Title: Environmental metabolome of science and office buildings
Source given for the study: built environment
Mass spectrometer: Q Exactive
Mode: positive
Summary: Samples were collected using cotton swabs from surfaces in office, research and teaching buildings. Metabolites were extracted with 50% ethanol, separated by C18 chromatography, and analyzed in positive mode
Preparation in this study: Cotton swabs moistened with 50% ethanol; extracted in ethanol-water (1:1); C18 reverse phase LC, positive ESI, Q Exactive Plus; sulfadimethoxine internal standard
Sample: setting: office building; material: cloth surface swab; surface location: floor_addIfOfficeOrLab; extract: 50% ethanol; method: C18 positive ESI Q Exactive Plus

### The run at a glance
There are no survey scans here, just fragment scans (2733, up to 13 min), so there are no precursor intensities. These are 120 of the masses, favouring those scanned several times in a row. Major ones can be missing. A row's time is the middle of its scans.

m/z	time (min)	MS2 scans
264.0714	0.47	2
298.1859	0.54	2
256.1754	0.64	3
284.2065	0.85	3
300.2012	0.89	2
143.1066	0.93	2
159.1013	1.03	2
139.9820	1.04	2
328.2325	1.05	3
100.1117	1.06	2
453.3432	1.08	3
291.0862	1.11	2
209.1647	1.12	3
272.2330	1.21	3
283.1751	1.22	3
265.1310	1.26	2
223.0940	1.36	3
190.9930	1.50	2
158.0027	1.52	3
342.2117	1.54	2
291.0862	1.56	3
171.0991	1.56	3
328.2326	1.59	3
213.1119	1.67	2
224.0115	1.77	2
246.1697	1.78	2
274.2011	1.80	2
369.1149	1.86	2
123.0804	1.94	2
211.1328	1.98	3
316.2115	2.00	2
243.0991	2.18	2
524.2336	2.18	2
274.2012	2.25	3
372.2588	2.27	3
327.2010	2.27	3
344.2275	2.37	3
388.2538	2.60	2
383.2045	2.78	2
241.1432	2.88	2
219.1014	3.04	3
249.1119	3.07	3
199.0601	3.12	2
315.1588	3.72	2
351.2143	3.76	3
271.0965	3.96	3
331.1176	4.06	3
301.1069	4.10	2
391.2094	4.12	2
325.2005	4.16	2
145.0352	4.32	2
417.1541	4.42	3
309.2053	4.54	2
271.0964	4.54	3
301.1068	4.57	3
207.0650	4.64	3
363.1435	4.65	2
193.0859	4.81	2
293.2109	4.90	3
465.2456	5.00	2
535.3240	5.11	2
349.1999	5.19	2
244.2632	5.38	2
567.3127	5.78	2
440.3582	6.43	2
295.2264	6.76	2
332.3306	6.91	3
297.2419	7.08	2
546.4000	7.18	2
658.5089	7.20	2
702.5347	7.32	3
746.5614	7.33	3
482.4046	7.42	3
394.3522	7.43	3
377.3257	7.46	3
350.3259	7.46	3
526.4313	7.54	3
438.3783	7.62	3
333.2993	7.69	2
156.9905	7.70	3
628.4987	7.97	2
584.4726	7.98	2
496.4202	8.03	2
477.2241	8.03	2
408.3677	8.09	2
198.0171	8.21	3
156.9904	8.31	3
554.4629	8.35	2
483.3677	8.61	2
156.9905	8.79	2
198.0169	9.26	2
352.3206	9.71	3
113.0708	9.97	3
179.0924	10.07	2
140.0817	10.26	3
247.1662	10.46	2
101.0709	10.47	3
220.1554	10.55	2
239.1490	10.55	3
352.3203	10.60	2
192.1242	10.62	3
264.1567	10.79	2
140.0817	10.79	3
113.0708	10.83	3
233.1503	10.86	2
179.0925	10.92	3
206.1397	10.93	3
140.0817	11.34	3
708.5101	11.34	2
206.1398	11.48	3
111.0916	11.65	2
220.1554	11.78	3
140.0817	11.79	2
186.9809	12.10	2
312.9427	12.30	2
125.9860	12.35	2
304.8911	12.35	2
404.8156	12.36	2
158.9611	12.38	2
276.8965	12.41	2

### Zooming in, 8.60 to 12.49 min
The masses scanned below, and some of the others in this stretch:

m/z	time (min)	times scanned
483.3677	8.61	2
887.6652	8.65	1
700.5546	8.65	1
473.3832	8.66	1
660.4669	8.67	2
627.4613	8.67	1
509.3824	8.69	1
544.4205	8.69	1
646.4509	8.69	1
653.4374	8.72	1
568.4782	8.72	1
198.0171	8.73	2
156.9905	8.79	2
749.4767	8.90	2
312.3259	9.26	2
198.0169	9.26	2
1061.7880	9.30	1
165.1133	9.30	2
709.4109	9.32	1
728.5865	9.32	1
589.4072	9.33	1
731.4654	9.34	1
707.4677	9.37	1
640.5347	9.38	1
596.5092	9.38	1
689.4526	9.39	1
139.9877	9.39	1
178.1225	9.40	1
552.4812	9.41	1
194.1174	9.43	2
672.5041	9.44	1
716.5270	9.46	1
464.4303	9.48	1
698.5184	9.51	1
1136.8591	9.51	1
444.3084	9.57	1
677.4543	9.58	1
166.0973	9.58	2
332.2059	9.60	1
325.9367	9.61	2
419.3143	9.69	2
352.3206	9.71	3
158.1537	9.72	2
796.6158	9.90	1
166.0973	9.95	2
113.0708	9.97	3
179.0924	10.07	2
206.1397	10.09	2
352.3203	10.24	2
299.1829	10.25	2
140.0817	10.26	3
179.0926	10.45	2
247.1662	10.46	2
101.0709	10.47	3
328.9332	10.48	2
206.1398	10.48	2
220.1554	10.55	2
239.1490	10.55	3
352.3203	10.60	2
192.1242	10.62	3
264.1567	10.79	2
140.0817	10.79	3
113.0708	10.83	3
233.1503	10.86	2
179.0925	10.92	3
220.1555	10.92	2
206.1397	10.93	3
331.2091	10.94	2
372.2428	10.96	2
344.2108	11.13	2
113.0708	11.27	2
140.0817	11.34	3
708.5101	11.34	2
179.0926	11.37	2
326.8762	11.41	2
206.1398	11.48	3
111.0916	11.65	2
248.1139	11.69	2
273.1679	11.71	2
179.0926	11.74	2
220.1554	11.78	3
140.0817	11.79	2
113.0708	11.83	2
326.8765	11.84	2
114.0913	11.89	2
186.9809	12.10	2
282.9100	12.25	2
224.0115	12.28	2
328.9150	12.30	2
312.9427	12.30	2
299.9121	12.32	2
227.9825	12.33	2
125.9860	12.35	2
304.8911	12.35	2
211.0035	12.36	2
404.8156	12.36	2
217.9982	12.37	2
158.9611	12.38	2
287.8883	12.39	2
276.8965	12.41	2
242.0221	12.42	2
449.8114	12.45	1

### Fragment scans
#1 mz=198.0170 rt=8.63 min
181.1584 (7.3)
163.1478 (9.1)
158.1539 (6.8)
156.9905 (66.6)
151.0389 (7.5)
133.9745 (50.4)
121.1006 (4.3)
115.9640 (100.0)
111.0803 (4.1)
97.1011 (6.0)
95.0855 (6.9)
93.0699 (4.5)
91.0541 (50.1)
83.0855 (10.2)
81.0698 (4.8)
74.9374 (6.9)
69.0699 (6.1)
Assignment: Unassigned.

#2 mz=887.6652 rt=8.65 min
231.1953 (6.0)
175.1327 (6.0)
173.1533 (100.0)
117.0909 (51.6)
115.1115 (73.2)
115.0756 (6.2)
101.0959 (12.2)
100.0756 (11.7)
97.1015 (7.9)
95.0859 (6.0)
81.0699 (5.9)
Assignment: Best ion formula, uncertain: C46H95O15+. This ion alone may not settle the call. Estimated probability 0.74.
Peak formulas, by exact mass:
81.0699 = C6H9+
95.0859 = C7H11+
97.1015 = C7H13+
101.0959 = C6H13O+
115.0756 = C6H11O2+
115.1115 = C7H15O+
117.0909 = C6H13O2+
173.1533 = C10H21O2+
175.1327 = C9H19O3+
231.1953 = C13H27O3+

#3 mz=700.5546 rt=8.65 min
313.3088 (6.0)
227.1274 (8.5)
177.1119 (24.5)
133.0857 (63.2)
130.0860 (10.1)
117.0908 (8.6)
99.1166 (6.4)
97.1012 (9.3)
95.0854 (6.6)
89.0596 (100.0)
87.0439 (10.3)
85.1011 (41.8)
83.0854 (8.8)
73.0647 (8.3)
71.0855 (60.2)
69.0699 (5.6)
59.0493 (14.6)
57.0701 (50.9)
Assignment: [M+NH4]+ of C36H74O11; a weak lead is CCCCCCCCCCCCCCCCOCCOCCOCCOCCOCCOCCOCCOCCOCCOCCO or something close to it. Estimated probability 0.52. Class: Organooxygen compounds.
Ranked candidates for C36H74O11 [M+NH4]+:
CCCCCCCCCCCCCCCCOCCOCCOCCOCCOCCOCCOCCOCCOCCOCCO 0.40
something else 0.60
Peak formulas, by exact mass:
57.0701 = C4H9+
59.0493 = C3H7O+
69.0699 = C5H9+
71.0855 = C5H11+
73.0647 = C4H9O+
83.0854 = C6H11+
85.1011 = C6H13+
87.0439 = C4H7O2+
89.0596 = C4H9O2+
95.0854 = C7H11+
97.1012 = C7H13+
99.1166 = C7H15+
117.0908 = C6H13O2+
133.0857 = C6H13O3+
177.1119 = C8H17O4+
227.1274 = C12H19O4+
313.3088 = C20H41O2+

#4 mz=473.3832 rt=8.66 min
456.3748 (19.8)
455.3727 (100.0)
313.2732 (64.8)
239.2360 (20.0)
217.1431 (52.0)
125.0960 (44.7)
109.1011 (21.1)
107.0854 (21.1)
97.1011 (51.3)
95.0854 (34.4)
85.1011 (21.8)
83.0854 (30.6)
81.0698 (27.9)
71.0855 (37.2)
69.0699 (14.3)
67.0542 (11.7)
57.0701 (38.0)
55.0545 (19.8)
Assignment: Best ion formula, uncertain: C27H53O6+.
Peak formulas, by exact mass:
55.0545 = C4H7+
57.0701 = C4H9+
67.0542 = C5H7+
69.0699 = C5H9+
71.0855 = C5H11+
81.0698 = C6H9+
83.0854 = C6H11+
85.1011 = C6H13+
95.0854 = C7H11+
97.1011 = C7H13+
107.0854 = C8H11+
109.1011 = C8H13+
125.0960 = C8H13O+
217.1431 = C11H21O4+
239.2360 = C16H31O+
313.2732 = C19H37O3+
455.3727 = C27H51O5+

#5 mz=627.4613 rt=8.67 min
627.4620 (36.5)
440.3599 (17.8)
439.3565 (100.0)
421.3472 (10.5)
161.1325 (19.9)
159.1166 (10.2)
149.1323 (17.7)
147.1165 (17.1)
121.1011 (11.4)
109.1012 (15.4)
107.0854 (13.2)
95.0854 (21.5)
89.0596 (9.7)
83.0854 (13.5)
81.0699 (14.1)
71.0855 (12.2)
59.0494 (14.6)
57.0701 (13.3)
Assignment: Likely formula C39H62O6 ([M+H]+, ion C39H63O6+). This scan alone may not settle the call. Estimated probability 0.82.
Ranked candidates for C39H62O6 [M+H]+:
C=C(C)C1CCC2(C(=O)OCC)CCC3(C)C(CCC4C5(C)CCC(OC(=O)CC(C)(C)CC(=O)O)C(C)(C)C5CCC43C)C12 0.06
C=C(C)C1CCC2(C(=O)OCCC)CCC3(C)C(CCC4C5(C)CCC(OC(=O)CC(C)(C)C(=O)O)C(C)(C)C5CCC43C)C12 0.05
CC1(C)CCC2(C(=O)O)CCC3(C)C(=CCC4C5(C)CCC(OC(=O)CCCCCCCC(=O)O)C(C)(C)C5CCC43C)C2C1 (in silico) 0.03
something else 0.86
Peak formulas, by exact mass:
57.0701 = C4H9+
59.0494 = C3H7O+
71.0855 = C5H11+
81.0699 = C6H9+
83.0854 = C6H11+
95.0854 = C7H11+
107.0854 = C8H11+
109.1012 = C8H13+
121.1011 = C9H13+
147.1165 = C11H15+
149.1323 = C11H17+
159.1166 = C12H15+
161.1325 = C12H17+
421.3472 = C30H45O+
439.3565 = C30H47O2+
627.4620 = precursor

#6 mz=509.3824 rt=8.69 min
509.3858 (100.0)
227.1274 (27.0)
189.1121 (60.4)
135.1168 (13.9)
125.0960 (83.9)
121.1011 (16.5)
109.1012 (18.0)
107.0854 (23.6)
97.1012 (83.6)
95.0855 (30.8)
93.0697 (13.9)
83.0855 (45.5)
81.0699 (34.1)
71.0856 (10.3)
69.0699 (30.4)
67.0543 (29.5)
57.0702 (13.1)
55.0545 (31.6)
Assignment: Best ion formula, uncertain: C30H53O6+. Estimated probability 0.59.
Peak formulas, by exact mass:
55.0545 = C4H7+
57.0702 = C4H9+
67.0543 = C5H7+
69.0699 = C5H9+
71.0856 = C5H11+
81.0699 = C6H9+
83.0855 = C6H11+
93.0697 = C7H9+
95.0855 = C7H11+
97.1012 = C7H13+
107.0854 = C8H11+
109.1012 = C8H13+
121.1011 = C9H13+
125.0960 = C8H13O+
135.1168 = C10H15+
189.1121 = C9H17O4+
227.1274 = C12H19O4+
509.3858 = precursor

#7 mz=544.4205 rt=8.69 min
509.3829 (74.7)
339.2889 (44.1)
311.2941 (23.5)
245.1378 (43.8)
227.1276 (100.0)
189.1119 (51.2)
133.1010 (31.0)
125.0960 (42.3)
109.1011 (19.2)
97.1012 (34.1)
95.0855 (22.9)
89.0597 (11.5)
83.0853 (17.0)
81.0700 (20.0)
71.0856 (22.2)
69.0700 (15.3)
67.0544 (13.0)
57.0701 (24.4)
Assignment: Best ion formula, uncertain: C30H58NO7+.
Peak formulas, by exact mass:
57.0701 = C4H9+
67.0544 = C5H7+
69.0700 = C5H9+
71.0856 = C5H11+
81.0700 = C6H9+
83.0853 = C6H11+
95.0855 = C7H11+
97.1012 = C7H13+
109.1011 = C8H13+
125.0960 = C8H13O+
133.1010 = C10H13+
189.1119 = C9H17O4+
227.1276 = C12H19O4+
245.1378 = C12H21O5+
311.2941 = C20H39O2+
339.2889 = C21H39O3+
509.3829 = C30H53O6+

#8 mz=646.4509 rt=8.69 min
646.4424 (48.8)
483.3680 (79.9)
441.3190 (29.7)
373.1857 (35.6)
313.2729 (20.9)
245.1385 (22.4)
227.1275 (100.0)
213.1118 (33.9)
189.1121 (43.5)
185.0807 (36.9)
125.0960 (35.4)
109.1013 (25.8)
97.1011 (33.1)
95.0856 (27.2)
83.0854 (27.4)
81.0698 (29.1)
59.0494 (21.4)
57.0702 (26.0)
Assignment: Best ion formula, uncertain: C34H64NO10+.
Peak formulas, by exact mass:
57.0702 = C4H9+
59.0494 = C3H7O+
81.0698 = C6H9+
83.0854 = C6H11+
95.0856 = C7H11+
97.1011 = C7H13+
109.1013 = C8H13+
125.0960 = C8H13O+
185.0807 = C9H13O4+
189.1121 = C9H17O4+
213.1118 = C11H17O4+
227.1275 = C12H19O4+
245.1385 = C12H21O5+
313.2729 = C19H37O3+
373.1857 = C18H29O8+
441.3190 = C25H45O6+
483.3680 = C28H51O6+

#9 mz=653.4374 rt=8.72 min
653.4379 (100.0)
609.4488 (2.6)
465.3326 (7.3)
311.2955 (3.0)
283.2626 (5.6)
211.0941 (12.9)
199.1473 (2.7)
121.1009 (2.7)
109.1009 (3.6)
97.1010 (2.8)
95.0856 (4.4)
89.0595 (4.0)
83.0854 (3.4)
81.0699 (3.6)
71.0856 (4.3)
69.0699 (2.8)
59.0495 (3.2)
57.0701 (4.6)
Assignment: Likely formula C38H62O7 ([M+Na]+, ion C38H62NaO7+). This ion alone may not settle the call. Estimated probability 0.83.
Peak formulas, by exact mass:
57.0701 = C4H9+
59.0495 = C3H7O+
69.0699 = C5H9+
71.0856 = C5H11+
81.0699 = C6H9+
83.0854 = C6H11+
95.0856 = C7H11+
97.1010 = C7H13+
109.1009 = C8H13+
121.1009 = C9H13+
199.1473 = C15H19+
211.0941 = C9H16NaO4+
283.2626 = C18H35O2+
465.3326 = C29H46NaO3+
609.4488 = C37H62NaO5+
653.4379 = precursor

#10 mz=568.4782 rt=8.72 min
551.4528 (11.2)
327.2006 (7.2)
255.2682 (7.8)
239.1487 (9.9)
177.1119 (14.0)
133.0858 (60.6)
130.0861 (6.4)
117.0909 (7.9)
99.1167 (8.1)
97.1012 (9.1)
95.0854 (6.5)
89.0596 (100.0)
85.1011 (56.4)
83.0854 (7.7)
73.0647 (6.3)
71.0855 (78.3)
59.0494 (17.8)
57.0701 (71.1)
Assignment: [M+NH4]+ of C30H62O8; a weak lead is CCCCCCCCCCCCCCCCOCCOCCOCCOCCOCCOCCOCCO or something close to it. Estimated probability 0.64. Class: Organooxygen compounds.
Peak formulas, by exact mass:
57.0701 = C4H9+
59.0494 = C3H7O+
71.0855 = C5H11+
73.0647 = C4H9O+
83.0854 = C6H11+
85.1011 = C6H13+
95.0854 = C7H11+
97.1012 = C7H13+
99.1167 = C7H15+
117.0909 = C6H13O2+
239.1487 = C10H23O6+
255.2682 = C17H35O+
327.2006 = C14H31O8+
551.4528 = C30H63O8+

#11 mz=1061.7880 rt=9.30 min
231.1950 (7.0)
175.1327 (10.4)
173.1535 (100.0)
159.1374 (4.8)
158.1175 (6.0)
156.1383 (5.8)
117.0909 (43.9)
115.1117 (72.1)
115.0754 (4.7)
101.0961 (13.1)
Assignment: By mass alone: 173.1535 C10H21O2+, 158.1175 C8H16NO2+, 156.1383 C9H18NO+, 117.0909 C6H13O2+, 115.1117 C7H15O+, 101.0961 C6H13O+.

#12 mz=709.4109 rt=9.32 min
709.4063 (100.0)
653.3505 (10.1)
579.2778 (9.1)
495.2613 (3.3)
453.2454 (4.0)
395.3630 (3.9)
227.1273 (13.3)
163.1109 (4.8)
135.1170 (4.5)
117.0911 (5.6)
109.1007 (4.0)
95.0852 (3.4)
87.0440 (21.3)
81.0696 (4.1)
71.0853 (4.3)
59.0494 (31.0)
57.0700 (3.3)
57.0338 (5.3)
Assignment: By mass alone: 135.1170 C10H15+, 117.0911 C6H13O2+, 109.1007 C8H13+, 95.0852 C7H11+, 87.0440 C4H7O2+, 81.0696 C6H9+, 71.0853 C5H11+, 59.0494 C3H7O+, 57.0700 C4H9+, 57.0338 C3H5O+.

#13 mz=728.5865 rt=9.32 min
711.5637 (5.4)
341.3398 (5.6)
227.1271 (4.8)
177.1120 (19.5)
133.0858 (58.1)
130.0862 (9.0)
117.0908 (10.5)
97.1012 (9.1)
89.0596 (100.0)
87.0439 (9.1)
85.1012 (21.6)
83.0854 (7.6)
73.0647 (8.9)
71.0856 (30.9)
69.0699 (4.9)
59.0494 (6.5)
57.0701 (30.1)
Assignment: [M+NH4]+ of C38H78O11; a weak lead is CCCCCCCCCCCCCCCCCCOCCOCCOCCOCCOCCOCCOCCOCCOCCOCCO or something close to it. Estimated probability 0.68. Class: Organooxygen compounds.
Peak formulas, by exact mass:
57.0701 = C4H9+
59.0494 = C3H7O+
69.0699 = C5H9+
71.0856 = C5H11+
73.0647 = C4H9O+
83.0854 = C6H11+
85.1012 = C6H13+
87.0439 = C4H7O2+
97.1012 = C7H13+
117.0908 = C6H13O2+
227.1271 = C12H19O4+
341.3398 = C22H45O2+
711.5637 = C38H79O11+

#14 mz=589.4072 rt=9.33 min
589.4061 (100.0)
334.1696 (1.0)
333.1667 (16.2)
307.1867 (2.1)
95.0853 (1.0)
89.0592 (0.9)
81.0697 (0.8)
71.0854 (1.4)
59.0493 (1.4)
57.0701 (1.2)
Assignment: Likely formula C33H58O7 ([M+Na]+, ion C33H58NaO7+). This ion alone may not settle the call. Estimated probability 0.77.
Peak formulas, by exact mass:
57.0701 = C4H9+
59.0493 = C3H7O+
71.0854 = C5H11+
81.0697 = C6H9+
95.0853 = C7H11+
307.1867 = C16H28NaO4+
333.1667 = C17H26NaO5+
589.4061 = precursor

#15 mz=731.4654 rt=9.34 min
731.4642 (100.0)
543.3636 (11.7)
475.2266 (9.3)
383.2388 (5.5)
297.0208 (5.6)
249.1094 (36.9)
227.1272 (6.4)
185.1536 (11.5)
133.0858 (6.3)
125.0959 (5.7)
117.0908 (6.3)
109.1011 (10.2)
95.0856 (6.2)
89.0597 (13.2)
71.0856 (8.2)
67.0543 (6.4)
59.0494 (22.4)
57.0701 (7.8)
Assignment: By mass alone: 133.0858 C6H13O3+, 125.0959 C8H13O+, 117.0908 C6H13O2+, 109.1011 C8H13+, 95.0856 C7H11+, 89.0597 C4H9O2+, 71.0856 C5H11+, 67.0543 C5H7+, 59.0494 C3H7O+, 57.0701 C4H9+.

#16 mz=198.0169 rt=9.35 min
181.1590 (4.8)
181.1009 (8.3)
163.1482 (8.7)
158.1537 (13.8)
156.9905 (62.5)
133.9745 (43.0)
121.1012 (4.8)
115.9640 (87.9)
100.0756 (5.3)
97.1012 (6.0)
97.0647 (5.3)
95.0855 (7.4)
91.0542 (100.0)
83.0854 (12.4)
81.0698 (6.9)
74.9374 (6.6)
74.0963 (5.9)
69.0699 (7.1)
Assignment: No annotation.

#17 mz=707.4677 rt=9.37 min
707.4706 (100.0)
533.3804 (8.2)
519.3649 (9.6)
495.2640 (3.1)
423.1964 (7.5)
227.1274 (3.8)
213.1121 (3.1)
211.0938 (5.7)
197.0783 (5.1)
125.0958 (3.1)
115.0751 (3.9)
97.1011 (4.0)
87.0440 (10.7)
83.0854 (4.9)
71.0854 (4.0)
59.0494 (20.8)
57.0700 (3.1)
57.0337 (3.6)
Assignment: Best ion formula, uncertain: C38H68NaO10+. This ion alone may not settle the call. Estimated probability 0.52.
Peak formulas, by exact mass:
57.0337 = C3H5O+
57.0700 = C4H9+
59.0494 = C3H7O+
71.0854 = C5H11+
83.0854 = C6H11+
87.0440 = C4H7O2+
97.1011 = C7H13+
115.0751 = C6H11O2+
125.0958 = C8H13O+
197.0783 = C8H14NaO4+
211.0938 = C9H16NaO4+
213.1121 = C11H17O4+
227.1274 = C12H19O4+
519.3649 = C29H52NaO6+
533.3804 = C30H54NaO6+
707.4706 = precursor

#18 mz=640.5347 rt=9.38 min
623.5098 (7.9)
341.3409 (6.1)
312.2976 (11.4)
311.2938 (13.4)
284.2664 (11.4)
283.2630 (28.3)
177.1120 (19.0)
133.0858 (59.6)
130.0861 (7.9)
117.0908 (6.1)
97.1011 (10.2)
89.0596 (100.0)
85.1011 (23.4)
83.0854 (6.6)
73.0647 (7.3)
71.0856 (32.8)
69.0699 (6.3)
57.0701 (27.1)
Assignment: [M+NH4]+ of C34H70O9; a weak lead is CCCCCCCCCCCCCCCCCCOCCOCCOCCOCCOCCOCCOCCOCCO or something close to it. Estimated probability 0.59. Class: Organooxygen compounds.
Peak formulas, by exact mass:
57.0701 = C4H9+
69.0699 = C5H9+
71.0856 = C5H11+
73.0647 = C4H9O+
83.0854 = C6H11+
85.1011 = C6H13+
97.1011 = C7H13+
117.0908 = C6H13O2+
283.2630 = C18H35O2+
311.2938 = C20H39O2+
341.3409 = C22H45O2+
623.5098 = C34H71O9+

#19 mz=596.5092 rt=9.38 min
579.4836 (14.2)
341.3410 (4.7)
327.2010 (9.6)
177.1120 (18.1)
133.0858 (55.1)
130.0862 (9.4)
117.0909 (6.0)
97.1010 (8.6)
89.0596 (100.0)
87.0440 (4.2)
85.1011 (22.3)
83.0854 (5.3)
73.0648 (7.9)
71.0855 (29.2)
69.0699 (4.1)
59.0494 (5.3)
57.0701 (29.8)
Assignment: [M+NH4]+ of C32H66O8; a weak lead is CCCCCCCCCCCCCCCCCCOCCOCCOCCOCCOCCOCCOCCO or something close to it. Estimated probability 0.51.
Peak formulas, by exact mass:
57.0701 = C4H9+
59.0494 = C3H7O+
69.0699 = C5H9+
71.0855 = C5H11+
73.0648 = C4H9O+
83.0854 = C6H11+
85.1011 = C6H13+
87.0440 = C4H7O2+
97.1010 = C7H13+
117.0909 = C6H13O2+
327.2010 = C14H31O8+
579.4836 = C32H67O8+

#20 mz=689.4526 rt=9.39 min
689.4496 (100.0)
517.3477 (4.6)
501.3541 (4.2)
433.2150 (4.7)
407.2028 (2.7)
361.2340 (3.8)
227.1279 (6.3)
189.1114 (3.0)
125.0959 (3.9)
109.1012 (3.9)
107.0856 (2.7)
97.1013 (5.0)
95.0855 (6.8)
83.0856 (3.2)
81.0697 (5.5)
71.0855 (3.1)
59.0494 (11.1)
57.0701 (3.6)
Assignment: By mass alone: 125.0959 C8H13O+, 109.1012 C8H13+, 107.0856 C8H11+, 97.1013 C7H13+, 95.0855 C7H11+, 83.0856 C6H11+, 81.0697 C6H9+, 71.0855 C5H11+, 59.0494 C3H7O+, 57.0701 C4H9+.

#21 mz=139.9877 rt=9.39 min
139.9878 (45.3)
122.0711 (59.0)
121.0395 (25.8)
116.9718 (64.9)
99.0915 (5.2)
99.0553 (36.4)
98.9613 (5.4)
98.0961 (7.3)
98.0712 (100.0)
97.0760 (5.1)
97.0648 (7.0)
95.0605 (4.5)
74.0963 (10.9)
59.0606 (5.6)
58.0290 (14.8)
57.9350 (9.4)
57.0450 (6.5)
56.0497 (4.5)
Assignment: Unknown.

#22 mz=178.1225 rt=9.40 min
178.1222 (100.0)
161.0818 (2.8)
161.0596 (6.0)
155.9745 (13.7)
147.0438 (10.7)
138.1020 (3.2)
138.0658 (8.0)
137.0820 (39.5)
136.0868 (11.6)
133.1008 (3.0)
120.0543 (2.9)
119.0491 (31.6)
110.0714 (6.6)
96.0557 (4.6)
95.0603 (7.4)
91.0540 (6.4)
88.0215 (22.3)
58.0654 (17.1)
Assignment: Likely formula C11H16NO ([M]+, ion C11H16NO+).

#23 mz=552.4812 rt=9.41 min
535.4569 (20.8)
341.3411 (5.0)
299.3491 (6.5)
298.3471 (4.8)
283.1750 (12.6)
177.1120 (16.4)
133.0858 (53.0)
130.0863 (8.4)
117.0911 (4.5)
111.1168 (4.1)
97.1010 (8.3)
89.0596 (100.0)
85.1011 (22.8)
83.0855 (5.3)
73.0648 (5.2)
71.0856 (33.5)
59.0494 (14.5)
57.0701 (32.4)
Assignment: [M+NH4]+ of C30H62O7; a weak lead is CCCCCCCCCCCCCCCCCCOCCOCCOCCOCCOCCOCCO or something close to it. Estimated probability 0.66. Class: Organooxygen compounds.
Peak formulas, by exact mass:
57.0701 = C4H9+
59.0494 = C3H7O+
71.0856 = C5H11+
73.0648 = C4H9O+
83.0855 = C6H11+
85.1011 = C6H13+
97.1010 = C7H13+
111.1168 = C8H15+
117.0911 = C6H13O2+
283.1750 = C12H27O7+
298.3471 = C20H44N+
535.4569 = C30H63O7+

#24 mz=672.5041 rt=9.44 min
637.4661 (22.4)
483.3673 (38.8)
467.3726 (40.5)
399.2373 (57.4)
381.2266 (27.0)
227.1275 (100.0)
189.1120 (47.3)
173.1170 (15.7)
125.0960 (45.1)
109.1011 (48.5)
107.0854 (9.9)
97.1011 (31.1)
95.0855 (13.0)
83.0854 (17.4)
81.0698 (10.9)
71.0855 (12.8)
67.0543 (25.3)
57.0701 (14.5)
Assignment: Best ion formula, uncertain: C37H70NO9+.
Peak formulas, by exact mass:
57.0701 = C4H9+
67.0543 = C5H7+
71.0855 = C5H11+
81.0698 = C6H9+
83.0854 = C6H11+
95.0855 = C7H11+
97.1011 = C7H13+
107.0854 = C8H11+
109.1011 = C8H13+
125.0960 = C8H13O+
173.1170 = C9H17O3+
189.1120 = C9H17O4+
227.1275 = C12H19O4+
399.2373 = C21H35O7+
467.3726 = C28H51O5+
483.3673 = C28H51O6+
637.4661 = C37H65O8+

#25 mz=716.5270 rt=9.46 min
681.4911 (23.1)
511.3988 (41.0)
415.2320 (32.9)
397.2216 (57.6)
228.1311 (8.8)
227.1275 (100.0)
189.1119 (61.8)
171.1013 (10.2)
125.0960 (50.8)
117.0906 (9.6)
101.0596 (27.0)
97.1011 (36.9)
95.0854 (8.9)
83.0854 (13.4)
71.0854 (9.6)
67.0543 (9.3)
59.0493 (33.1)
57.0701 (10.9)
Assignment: Best ion formula, uncertain: C39H74NO10+.
Peak formulas, by exact mass:
57.0701 = C4H9+
59.0493 = C3H7O+
67.0543 = C5H7+
71.0854 = C5H11+
83.0854 = C6H11+
95.0854 = C7H11+
97.1011 = C7H13+
101.0596 = C5H9O2+
117.0906 = C6H13O2+
125.0960 = C8H13O+
171.1013 = C9H15O3+
189.1119 = C9H17O4+
227.1275 = C12H19O4+
415.2320 = C21H35O8+
511.3988 = C30H55O6+
681.4911 = C39H69O9+

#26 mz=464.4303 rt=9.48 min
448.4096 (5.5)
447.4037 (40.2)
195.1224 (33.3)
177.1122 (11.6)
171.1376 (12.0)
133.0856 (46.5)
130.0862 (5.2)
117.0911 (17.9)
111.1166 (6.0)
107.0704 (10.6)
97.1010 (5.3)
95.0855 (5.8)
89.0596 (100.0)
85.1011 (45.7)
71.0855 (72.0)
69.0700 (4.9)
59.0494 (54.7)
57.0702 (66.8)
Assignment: [M+NH4]+ of C26H54O5; a weak lead is 2-[2-[2-(2-octadecoxyethoxy)ethoxy]ethoxy]ethanol, CCCCCCCCCCCCCCCCCCOCCOCCOCCOCCO or something close to it. Estimated probability 0.52. Class: Organooxygen compounds.
Ranked candidates for C26H54O5 [M+NH4]+:
2-[2-[2-(2-octadecoxyethoxy)ethoxy]ethoxy]ethanol, CCCCCCCCCCCCCCCCCCOCCOCCOCCOCCO 0.42
something else 0.58
Peak formulas, by exact mass:
57.0702 = C4H9+
59.0494 = C3H7O+
69.0700 = C5H9+
71.0855 = C5H11+
85.1011 = C6H13+
95.0855 = C7H11+
97.1010 = C7H13+
107.0704 = C4H11O3+
111.1166 = C8H15+
117.0911 = C6H13O2+
171.1376 = C10H19O2+
195.1224 = C8H19O5+
447.4037 = C26H55O5+

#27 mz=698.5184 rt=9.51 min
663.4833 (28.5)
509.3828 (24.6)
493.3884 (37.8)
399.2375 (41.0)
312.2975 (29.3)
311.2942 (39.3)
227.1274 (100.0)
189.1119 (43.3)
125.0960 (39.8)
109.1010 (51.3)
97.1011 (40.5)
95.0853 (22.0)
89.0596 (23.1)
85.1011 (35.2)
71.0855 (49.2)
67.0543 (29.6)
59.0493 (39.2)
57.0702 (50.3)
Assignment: Best ion formula, uncertain: C39H72NO9+.
Peak formulas, by exact mass:
57.0702 = C4H9+
59.0493 = C3H7O+
67.0543 = C5H7+
71.0855 = C5H11+
85.1011 = C6H13+
95.0853 = C7H11+
97.1011 = C7H13+
109.1010 = C8H13+
125.0960 = C8H13O+
189.1119 = C9H17O4+
227.1274 = C12H19O4+
311.2942 = C20H39O2+
399.2375 = C21H35O7+
493.3884 = C30H53O5+
509.3828 = C30H53O6+
663.4833 = C39H67O8+

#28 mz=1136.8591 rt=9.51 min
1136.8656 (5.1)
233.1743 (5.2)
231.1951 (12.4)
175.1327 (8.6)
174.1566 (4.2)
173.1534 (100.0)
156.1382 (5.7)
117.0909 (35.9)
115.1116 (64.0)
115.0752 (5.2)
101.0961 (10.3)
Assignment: By mass alone: 173.1534 C10H21O2+, 156.1382 C9H18NO+, 117.0909 C6H13O2+, 115.1116 C7H15O+, 115.0752 C6H11O2+, 101.0961 C6H13O+.

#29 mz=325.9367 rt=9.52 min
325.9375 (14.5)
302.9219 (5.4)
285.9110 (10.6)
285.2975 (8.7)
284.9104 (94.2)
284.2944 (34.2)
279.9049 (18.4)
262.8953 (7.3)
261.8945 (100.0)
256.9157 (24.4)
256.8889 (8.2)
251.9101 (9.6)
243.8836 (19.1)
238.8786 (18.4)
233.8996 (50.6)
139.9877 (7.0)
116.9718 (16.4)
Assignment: Reads as inorganic or metal-containing ion. Estimated probability 0.80.

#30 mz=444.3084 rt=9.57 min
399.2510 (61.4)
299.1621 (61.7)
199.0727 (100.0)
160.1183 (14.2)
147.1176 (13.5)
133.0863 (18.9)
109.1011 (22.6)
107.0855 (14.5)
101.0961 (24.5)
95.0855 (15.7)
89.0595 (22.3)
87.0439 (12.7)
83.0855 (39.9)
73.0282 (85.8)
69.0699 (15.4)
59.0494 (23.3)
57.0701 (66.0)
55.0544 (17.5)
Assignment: Likely formula C20H43O7P ([M+NH4]+, ion C20H47NO7P+). Estimated probability 0.81.
Peak formulas, by exact mass:
55.0544 = C4H7+
57.0701 = C4H9+
59.0494 = C3H7O+
69.0699 = C5H9+
73.0282 = C3H5O2+
83.0855 = C6H11+
87.0439 = C4H7O2+
89.0595 = C4H9O2+
95.0855 = C7H11+
101.0961 = C6H13O+
107.0855 = C8H11+
109.1011 = C8H13+
133.0863 = C6H13O3+
147.1176 = C11H15+
199.0727 = C6H16O5P+
299.1621 = C12H28O6P+
399.2510 = C18H40O7P+

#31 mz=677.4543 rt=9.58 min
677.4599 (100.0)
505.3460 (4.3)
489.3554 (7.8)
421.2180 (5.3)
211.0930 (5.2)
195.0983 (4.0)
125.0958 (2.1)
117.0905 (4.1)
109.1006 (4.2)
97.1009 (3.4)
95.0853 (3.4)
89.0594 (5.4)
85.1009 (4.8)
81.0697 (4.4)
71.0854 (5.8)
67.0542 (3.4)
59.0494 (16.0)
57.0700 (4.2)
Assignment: By mass alone: 125.0958 C8H13O+, 117.0905 C6H13O2+, 109.1006 C8H13+, 97.1009 C7H13+, 95.0853 C7H11+, 89.0594 C4H9O2+, 85.1009 C6H13+, 81.0697 C6H9+, 71.0854 C5H11+, 67.0542 C5H7+, 59.0494 C3H7O+, 57.0700 C4H9+.

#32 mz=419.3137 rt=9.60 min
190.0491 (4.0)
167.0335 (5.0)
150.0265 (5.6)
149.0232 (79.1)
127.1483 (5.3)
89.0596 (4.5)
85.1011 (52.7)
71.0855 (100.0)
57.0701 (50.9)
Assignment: Likely formula C26H42O4 ([M+H]+, ion C26H43O4+). Estimated probability 0.98. Class: Benzene and substituted derivatives.
Peak formulas, by exact mass:
57.0701 = C4H9+
71.0855 = C5H11+
85.1011 = C6H13+
127.1483 = C9H19+
149.0232 = C8H5O3+
167.0335 = C8H7O4+

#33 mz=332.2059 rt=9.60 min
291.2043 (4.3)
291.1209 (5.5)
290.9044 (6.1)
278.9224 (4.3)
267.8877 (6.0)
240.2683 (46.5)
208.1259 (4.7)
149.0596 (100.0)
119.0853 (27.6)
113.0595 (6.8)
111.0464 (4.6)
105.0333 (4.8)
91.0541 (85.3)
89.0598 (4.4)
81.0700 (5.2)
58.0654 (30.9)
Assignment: Best ion formula, uncertain: C16H30NO6+. This spectrum alone may not be enough to confirm it. Estimated probability 0.56.
Peak formulas, by exact mass:
58.0654 = C3H8N+
81.0700 = C6H9+
89.0598 = C4H9O2+
91.0541 = C7H7+
105.0333 = C7H5O+
113.0595 = C6H9O2+
119.0853 = C9H11+
149.0596 = C9H9O2+

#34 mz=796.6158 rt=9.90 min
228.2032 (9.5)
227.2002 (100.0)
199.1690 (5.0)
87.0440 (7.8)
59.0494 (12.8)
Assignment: Likely formula C42H82O12 ([M+NH4]+, ion C42H86NO12+). Estimated probability 0.94.
Ranked candidates for C42H82O12 [M+NH4]+:
CCCCCCCCCCCC(=O)OCCOCCOCCOCCOCCOCCOCCOCCOCCOC(=O)CCCCCCCCCCC 0.44
CCCCCCCCCCCCCC(=O)OCCOCCOCCOCCOCCOCCOCCOCCOCCOC(=O)CCCCCCCCC (in silico) 0.06
something else 0.50
Peak formulas, by exact mass:
59.0494 = C3H7O+
87.0440 = C4H7O2+
199.1690 = C12H23O2+
227.2002 = C14H27O2+

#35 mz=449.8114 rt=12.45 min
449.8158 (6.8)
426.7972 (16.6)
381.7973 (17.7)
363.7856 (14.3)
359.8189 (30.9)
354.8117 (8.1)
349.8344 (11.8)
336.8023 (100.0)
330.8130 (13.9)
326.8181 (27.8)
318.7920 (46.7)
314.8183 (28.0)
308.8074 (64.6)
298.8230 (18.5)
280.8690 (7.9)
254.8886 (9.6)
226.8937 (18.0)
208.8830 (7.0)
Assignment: Reads as inorganic or metal-containing ion. Estimated probability 0.80.

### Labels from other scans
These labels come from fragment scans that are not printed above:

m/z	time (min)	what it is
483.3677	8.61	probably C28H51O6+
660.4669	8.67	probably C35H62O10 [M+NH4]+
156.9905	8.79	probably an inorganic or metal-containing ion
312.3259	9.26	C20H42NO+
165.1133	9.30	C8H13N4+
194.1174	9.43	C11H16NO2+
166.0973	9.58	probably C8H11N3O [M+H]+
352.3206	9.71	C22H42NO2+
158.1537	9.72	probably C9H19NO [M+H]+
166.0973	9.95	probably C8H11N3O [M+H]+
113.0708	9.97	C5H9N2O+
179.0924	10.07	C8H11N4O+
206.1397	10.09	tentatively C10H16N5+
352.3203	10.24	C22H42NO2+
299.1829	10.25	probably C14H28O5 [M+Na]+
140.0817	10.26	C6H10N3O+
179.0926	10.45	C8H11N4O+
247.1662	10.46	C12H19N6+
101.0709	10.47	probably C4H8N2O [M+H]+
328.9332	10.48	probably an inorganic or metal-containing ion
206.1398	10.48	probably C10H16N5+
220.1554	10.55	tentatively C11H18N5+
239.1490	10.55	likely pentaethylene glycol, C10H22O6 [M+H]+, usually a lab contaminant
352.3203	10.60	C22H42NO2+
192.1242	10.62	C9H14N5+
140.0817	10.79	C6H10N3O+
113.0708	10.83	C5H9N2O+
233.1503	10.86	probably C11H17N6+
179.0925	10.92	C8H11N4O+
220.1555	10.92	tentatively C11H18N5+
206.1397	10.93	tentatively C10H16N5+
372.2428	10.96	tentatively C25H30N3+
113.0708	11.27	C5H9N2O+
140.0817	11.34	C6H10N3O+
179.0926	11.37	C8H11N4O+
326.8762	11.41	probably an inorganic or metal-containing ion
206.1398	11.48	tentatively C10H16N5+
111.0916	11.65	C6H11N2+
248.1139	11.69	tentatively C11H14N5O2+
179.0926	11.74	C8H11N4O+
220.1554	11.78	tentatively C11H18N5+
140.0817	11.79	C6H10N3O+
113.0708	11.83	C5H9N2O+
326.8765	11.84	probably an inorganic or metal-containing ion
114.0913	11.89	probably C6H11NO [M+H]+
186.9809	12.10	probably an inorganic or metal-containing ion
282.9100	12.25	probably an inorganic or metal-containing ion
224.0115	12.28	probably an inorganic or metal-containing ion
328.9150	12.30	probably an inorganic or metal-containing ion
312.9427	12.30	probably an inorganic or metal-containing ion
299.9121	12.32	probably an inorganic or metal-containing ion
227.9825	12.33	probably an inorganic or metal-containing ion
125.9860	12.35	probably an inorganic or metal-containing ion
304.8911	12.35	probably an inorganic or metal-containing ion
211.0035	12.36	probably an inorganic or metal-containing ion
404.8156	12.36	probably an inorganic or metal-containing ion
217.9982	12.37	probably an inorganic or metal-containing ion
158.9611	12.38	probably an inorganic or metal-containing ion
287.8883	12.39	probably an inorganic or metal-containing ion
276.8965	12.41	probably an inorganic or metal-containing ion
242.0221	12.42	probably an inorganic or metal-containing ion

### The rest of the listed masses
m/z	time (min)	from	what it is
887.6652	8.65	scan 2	tentatively C46H95O15+
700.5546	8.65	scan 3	tentatively CCCCCCCCCCCCCCCCOCCOCCOCCOCCOCCOCCOCCOCCOCCOCCO or an isomer, C36H74O11 [M+NH4]+, usually a lab contaminant
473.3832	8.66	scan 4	tentatively C27H53O6+
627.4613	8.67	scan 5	probably C39H62O6 [M+H]+
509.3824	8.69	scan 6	tentatively C30H53O6+
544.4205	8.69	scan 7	tentatively C30H58NO7+
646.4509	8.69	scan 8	tentatively C34H64NO10+
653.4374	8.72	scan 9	probably C38H62O7 [M+Na]+
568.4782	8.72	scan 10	tentatively CCCCCCCCCCCCCCCCOCCOCCOCCOCCOCCOCCOCCO or an isomer, C30H62O8 [M+NH4]+, usually a lab contaminant
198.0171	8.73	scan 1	unassigned
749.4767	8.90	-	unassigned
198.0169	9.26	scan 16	unassigned
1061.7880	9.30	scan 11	unassigned
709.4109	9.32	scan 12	unassigned
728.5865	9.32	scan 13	tentatively CCCCCCCCCCCCCCCCCCOCCOCCOCCOCCOCCOCCOCCOCCOCCOCCO or an isomer, C38H78O11 [M+NH4]+, usually a lab contaminant
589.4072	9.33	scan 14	probably C33H58O7 [M+Na]+
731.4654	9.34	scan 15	unassigned
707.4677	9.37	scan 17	tentatively C38H68NaO10+
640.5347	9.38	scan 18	tentatively CCCCCCCCCCCCCCCCCCOCCOCCOCCOCCOCCOCCOCCOCCO or an isomer, C34H70O9 [M+NH4]+, usually a lab contaminant
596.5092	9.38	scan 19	tentatively CCCCCCCCCCCCCCCCCCOCCOCCOCCOCCOCCOCCOCCO or an isomer, C32H66O8 [M+NH4]+, usually a lab contaminant
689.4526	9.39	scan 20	unassigned
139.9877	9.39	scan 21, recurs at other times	unassigned (perhaps background, or a peak's tail)
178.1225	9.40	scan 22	probably C11H16NO [M]+
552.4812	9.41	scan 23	tentatively CCCCCCCCCCCCCCCCCCOCCOCCOCCOCCOCCOCCO or an isomer, C30H62O7 [M+NH4]+, usually a lab contaminant
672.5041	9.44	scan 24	tentatively C37H70NO9+
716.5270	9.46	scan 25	tentatively C39H74NO10+
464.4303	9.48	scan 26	tentatively 2-[2-[2-(2-octadecoxyethoxy)ethoxy]ethoxy]ethanol or an isomer, C26H54O5 [M+NH4]+, usually a lab contaminant
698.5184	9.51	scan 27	tentatively C39H72NO9+
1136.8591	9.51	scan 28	unassigned
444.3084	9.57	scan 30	probably C20H43O7P [M+NH4]+
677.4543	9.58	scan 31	unassigned
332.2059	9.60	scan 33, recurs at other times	tentatively C16H30NO6+ (perhaps background, or a peak's tail)
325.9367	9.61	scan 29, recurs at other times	probably an inorganic or metal-containing ion (perhaps background, or a peak's tail)
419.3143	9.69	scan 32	probably C26H42O4 [M+H]+
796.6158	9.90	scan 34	probably C42H82O12 [M+NH4]+
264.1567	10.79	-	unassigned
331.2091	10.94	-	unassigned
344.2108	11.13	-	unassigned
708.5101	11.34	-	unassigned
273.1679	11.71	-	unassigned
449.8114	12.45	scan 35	probably an inorganic or metal-containing ion